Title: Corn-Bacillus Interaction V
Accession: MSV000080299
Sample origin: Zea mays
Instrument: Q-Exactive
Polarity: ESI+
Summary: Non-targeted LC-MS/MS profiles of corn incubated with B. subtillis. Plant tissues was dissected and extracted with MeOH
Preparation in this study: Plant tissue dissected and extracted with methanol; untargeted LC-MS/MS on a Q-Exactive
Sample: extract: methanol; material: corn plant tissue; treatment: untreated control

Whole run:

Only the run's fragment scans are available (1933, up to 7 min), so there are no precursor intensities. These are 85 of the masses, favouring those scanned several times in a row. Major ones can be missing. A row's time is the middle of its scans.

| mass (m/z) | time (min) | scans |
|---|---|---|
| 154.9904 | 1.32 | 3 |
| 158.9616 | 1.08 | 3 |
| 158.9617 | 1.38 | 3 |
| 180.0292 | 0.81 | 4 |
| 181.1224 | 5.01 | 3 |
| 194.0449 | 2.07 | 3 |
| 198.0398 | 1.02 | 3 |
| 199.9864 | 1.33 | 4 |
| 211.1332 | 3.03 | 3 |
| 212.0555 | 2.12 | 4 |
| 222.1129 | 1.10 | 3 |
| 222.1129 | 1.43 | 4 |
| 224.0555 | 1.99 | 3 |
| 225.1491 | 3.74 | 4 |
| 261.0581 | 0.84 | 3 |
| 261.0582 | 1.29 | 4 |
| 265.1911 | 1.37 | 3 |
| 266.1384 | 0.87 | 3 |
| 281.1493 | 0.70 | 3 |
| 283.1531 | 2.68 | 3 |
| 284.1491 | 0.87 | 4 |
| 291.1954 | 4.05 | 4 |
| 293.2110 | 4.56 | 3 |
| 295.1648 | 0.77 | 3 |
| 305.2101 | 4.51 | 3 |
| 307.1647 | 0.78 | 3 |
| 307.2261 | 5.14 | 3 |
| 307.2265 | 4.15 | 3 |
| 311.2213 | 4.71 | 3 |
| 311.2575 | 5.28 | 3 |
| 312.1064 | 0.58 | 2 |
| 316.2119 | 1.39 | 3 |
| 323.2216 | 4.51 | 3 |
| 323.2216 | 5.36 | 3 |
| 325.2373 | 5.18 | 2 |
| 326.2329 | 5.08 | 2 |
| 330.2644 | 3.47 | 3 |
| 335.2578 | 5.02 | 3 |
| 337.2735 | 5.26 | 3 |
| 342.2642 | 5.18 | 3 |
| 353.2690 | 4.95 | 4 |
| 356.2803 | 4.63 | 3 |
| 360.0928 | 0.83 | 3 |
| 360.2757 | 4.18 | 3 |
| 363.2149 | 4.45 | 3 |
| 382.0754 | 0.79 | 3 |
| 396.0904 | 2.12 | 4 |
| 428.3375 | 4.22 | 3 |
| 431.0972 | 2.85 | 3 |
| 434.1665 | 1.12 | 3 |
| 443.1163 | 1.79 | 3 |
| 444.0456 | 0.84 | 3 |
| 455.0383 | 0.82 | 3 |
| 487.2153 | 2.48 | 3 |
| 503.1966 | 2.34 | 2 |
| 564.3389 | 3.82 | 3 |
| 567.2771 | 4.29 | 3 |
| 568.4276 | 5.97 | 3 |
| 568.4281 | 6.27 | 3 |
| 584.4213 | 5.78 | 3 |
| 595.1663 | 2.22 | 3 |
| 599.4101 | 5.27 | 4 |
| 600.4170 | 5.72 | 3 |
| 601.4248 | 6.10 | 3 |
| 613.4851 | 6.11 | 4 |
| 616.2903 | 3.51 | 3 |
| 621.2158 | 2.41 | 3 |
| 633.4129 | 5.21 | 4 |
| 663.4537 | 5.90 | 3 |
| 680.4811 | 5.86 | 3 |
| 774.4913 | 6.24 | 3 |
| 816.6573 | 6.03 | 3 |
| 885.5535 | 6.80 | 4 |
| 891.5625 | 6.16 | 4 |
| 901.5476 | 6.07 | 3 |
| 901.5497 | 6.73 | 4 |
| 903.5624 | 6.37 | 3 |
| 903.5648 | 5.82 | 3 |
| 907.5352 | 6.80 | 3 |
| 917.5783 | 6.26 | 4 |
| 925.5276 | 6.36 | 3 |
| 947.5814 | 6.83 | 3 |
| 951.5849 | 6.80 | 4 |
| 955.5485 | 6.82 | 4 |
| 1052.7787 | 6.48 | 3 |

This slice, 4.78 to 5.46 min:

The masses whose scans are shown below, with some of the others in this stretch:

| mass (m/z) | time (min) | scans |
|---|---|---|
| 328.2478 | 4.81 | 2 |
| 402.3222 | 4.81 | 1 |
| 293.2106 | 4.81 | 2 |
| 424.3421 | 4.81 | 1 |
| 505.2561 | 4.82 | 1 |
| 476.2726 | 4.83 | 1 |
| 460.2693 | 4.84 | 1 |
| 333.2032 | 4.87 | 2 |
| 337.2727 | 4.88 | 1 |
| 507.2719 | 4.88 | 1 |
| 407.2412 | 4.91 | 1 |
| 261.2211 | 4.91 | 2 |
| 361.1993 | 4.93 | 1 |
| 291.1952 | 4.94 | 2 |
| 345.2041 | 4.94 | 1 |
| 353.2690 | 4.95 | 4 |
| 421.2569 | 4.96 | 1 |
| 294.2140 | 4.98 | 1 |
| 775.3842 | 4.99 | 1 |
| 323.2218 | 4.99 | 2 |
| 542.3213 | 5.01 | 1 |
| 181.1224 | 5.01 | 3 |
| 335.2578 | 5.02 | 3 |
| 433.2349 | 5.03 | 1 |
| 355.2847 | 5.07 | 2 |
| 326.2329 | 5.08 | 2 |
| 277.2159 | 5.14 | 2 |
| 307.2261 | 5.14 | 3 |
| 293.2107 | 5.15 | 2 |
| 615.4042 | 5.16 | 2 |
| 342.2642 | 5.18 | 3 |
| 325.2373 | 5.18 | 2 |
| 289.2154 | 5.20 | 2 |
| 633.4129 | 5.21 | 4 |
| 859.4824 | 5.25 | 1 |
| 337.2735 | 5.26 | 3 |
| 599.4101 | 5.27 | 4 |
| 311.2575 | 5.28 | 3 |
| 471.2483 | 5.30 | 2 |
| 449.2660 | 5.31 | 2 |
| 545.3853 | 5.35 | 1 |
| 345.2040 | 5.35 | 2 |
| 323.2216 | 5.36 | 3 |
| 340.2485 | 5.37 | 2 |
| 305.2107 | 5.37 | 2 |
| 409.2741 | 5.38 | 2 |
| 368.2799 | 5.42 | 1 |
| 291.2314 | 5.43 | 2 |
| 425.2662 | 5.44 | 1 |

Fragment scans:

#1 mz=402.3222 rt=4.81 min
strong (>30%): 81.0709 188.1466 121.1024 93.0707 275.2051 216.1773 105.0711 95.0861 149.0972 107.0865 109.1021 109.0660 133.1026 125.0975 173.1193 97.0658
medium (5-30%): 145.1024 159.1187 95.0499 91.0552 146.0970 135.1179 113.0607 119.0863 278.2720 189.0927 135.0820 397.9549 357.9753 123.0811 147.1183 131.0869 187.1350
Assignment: Ion formula probably C22H44NO5+.

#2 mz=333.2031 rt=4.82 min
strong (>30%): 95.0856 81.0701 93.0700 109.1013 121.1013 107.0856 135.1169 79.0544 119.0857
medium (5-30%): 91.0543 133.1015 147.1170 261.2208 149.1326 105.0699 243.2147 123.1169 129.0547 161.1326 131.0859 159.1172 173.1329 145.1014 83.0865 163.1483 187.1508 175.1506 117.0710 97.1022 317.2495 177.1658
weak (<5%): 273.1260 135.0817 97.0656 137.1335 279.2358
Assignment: Small ions: 109.1013 C8H13+, 107.0856 C8H11+, 95.0856 C7H11+, 93.0700 C7H9+, 81.0701 C6H9+. Tentative formulas, best first: C15H29N2O6+, score 0.14. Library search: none.

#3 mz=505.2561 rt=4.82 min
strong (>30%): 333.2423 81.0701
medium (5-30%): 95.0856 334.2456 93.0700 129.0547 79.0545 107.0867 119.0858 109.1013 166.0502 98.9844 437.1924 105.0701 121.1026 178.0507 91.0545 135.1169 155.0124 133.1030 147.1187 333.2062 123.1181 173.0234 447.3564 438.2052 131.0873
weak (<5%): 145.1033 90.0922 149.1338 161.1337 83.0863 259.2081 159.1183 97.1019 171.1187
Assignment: Neutral losses: C5H8 to 437.1924. A weak lead: LPG 18:4, C24H41O9P, [M+H]+. Estimated probability 0.50.

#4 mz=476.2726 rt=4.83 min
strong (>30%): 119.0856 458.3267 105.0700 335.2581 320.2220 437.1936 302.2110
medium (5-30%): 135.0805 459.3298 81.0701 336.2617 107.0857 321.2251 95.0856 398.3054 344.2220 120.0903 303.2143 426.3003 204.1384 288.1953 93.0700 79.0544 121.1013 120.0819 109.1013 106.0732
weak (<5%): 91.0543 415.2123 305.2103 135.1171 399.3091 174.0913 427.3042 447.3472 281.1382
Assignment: Small ions: 135.0805 C9H11O+, 119.0856 C9H11+, 107.0857 C8H11+, 105.0700 C8H9+, 81.0701 C6H9+. Formula: undetermined. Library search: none.

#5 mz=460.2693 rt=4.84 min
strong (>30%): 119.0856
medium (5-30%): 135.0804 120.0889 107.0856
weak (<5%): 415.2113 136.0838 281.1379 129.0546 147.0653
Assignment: Likely formula C26H34O6 ([M+NH4]+, ion C26H38NO6+). A better scan would help confirm this. Estimated probability 0.74.

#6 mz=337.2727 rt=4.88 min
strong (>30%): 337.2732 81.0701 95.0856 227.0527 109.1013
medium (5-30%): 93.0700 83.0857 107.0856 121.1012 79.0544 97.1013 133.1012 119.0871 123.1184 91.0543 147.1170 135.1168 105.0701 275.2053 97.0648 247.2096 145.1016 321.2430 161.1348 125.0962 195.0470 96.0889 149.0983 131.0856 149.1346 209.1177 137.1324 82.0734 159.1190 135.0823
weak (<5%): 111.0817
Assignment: A weak lead: MG 18:2, C21H38O4, [M+H-H2O]+. Estimated probability 0.57.

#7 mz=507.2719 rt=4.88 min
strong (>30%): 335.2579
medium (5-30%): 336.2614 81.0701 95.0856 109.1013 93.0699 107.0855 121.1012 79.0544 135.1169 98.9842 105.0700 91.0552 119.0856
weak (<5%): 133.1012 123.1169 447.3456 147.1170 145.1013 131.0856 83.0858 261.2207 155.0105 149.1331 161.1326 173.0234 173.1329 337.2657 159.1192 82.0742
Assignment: Likely the lipid LPG 18:3 (C24H43O9P, [M+H]+). Estimated probability 0.74.

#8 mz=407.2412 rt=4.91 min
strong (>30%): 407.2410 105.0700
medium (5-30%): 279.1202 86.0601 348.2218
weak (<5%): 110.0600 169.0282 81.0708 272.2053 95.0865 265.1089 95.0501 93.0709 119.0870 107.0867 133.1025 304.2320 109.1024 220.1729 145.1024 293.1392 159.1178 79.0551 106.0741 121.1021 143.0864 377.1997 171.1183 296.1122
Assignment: Ion formula probably C21H36NaO6+. Estimated probability 0.63.

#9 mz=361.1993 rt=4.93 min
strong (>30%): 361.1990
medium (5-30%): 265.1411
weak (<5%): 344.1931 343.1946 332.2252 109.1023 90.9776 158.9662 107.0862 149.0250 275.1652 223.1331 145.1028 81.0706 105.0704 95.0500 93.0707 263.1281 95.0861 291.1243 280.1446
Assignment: Ion formula probably C19H30NaO5+. A better scan would help confirm this.

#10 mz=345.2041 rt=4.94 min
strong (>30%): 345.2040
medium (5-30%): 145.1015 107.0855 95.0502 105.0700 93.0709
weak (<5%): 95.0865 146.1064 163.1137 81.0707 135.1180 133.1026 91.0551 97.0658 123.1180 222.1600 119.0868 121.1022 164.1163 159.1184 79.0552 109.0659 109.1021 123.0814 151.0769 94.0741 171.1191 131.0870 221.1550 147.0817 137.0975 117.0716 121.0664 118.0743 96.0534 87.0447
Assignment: Likely formula C19H30O4 ([M+Na]+, ion C19H30NaO4+). Estimated probability 0.78.

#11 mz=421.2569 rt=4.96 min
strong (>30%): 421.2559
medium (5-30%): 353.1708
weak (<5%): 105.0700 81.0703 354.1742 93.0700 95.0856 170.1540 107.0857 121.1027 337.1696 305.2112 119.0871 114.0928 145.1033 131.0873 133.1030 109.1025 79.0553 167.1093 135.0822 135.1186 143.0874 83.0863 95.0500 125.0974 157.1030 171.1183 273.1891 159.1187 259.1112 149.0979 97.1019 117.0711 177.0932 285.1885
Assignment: Small ions: 107.0857 C8H11+, 105.0700 C8H9+, 95.0856 C7H11+, 93.0700 C7H9+, 81.0703 C6H9+. Formula: undetermined. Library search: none.

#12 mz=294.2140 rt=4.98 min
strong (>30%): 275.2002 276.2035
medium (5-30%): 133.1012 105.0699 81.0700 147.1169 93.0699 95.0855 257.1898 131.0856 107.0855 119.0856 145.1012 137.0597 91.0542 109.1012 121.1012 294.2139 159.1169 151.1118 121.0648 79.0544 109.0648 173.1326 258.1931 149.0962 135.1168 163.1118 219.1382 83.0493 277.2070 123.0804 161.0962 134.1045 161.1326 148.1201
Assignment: Neutral losses: H2O to 276.2035. Ion formula probably C18H29O3+. What was isolated is the M+1 isotope of that ion. Estimated probability 0.89.

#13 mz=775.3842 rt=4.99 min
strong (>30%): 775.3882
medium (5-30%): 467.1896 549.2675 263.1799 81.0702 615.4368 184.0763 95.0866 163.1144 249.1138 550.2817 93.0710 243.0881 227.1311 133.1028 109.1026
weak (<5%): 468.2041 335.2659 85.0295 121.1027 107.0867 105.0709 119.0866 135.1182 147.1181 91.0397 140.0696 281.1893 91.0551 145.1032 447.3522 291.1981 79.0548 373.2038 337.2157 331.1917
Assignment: Small ions: 91.0397 C3H7O3+, 81.0702 C6H9+, 79.0548 C6H7+. Formula: undetermined. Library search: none.

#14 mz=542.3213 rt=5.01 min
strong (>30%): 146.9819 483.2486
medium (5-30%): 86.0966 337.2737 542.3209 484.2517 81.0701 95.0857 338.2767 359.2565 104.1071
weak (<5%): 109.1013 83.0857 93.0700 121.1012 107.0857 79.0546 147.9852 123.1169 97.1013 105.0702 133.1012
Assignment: Composition C26H50NNaO7P+; not identified further. Estimated probability 0.98. Likely class: Glycerophospholipids.

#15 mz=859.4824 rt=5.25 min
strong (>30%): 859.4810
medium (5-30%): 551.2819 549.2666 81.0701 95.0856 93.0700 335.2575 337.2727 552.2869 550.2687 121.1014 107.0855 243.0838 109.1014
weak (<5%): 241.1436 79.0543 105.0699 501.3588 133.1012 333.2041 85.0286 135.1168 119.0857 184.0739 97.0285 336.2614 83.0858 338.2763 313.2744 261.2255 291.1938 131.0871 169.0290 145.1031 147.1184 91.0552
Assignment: Small ions: 109.1014 C8H13+, 107.0855 C8H11+, 95.0856 C7H11+, 93.0700 C7H9+, 81.0701 C6H9+. Formula: undetermined. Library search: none.

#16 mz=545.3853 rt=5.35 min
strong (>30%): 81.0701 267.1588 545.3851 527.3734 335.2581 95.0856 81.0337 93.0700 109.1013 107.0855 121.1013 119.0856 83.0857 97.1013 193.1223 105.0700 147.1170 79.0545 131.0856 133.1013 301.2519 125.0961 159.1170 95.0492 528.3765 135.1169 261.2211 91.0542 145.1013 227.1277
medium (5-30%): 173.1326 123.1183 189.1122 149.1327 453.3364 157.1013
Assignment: Ion formula probably C33H53O6+. Estimated probability 0.79.

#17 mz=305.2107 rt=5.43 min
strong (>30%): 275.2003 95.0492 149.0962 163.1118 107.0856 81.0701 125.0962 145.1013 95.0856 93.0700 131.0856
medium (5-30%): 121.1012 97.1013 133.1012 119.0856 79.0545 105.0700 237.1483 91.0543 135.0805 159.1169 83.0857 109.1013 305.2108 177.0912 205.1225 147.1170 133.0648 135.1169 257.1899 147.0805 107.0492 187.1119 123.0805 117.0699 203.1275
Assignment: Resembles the [M+H-H2O]+ spectrum of FA 18:3;O2 (m/z 293.2111); the precursor differs by +C. (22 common, 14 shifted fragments) That gives C19H29O3+. The formula is firmer than the structure.

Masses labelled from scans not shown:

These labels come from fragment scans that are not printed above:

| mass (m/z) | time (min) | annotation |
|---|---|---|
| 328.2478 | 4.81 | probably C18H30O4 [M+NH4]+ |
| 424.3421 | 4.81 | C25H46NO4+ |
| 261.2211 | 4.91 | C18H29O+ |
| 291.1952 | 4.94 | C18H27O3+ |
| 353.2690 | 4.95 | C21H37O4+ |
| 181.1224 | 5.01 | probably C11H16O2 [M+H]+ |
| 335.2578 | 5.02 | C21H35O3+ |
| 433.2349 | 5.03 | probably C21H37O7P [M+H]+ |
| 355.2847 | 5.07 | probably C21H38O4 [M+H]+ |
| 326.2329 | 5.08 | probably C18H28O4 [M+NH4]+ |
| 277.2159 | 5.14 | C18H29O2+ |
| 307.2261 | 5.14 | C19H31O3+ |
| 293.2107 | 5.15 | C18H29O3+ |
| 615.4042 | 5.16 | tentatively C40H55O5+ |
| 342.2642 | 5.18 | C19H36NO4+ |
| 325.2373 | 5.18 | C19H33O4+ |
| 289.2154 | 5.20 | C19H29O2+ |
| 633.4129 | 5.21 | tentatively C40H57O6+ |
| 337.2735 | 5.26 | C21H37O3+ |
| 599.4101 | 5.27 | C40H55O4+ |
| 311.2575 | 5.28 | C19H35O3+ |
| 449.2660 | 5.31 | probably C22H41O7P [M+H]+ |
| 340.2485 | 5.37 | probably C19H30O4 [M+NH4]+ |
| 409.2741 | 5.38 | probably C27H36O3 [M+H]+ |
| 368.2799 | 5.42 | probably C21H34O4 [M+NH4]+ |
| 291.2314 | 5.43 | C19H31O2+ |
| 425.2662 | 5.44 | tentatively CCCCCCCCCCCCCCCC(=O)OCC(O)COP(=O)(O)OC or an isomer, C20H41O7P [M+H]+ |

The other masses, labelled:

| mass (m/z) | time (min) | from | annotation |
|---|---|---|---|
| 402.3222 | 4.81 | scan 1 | tentatively C22H44NO5+ |
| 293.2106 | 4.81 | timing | probably [M+H-H2O]+ of the molecule that gives 328.2478 (C18H30O4) |
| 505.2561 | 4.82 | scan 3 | tentatively LPG 18:4, C24H41O9P [M+H]+ |
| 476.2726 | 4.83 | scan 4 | unknown |
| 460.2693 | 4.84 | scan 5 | probably C26H34O6 [M+NH4]+ |
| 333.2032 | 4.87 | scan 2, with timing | probably [M+Na]+ of the molecule that gives 328.2478 (C18H30O4) |
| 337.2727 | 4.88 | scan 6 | tentatively MG 18:2, C21H38O4 [M+H-H2O]+ |
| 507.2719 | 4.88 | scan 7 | likely LPG 18:3, C24H43O9P [M+H]+ |
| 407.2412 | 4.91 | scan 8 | tentatively C21H36NaO6+ |
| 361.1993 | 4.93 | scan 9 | tentatively C19H30NaO5+ |
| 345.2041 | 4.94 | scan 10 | probably C19H30O4 [M+Na]+ |
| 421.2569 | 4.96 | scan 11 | unknown |
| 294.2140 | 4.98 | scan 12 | perhaps an isotope peak of C18H29O3+ |
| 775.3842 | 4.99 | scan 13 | unknown |
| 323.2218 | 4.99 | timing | probably [M+H]+ of the molecule that gives 345.2041 (C19H30O4) |
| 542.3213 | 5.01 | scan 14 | C26H50NNaO7P+ |
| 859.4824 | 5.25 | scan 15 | unknown |
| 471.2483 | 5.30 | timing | probably [M+Na]+ of the molecule that gives 449.2660 (C22H41O7P) |
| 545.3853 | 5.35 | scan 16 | tentatively C33H53O6+ |
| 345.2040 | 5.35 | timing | probably [M+Na]+ of the molecule that gives 340.2485 (C19H30O4) |
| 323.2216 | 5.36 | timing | probably [M+H]+ of the molecule that gives 340.2485 (C19H30O4) |
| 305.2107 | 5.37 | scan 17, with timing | probably [M+H-H2O]+ of the molecule that gives 340.2485 (C19H30O4) |

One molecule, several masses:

- At 4.81 min, 3 masses probably come from one molecule, C18H30O4: 328.2478 [M+NH4]+, 333.2032 [M+Na]+ and 293.2106 [M+H-H2O]+.
- At 4.94 min, 2 masses probably come from one molecule, C19H30O4: 345.2041 [M+Na]+ and 323.2218 [M+H]+.
- At 5.31 min, 2 masses probably come from one molecule, C22H41O7P: 449.2660 [M+H]+ and 471.2483 [M+Na]+.
- At 5.37 min, 4 masses probably come from one molecule, C19H30O4: 340.2485 [M+NH4]+, 323.2216 [M+H]+, 345.2040 [M+Na]+ and 305.2107 [M+H-H2O]+.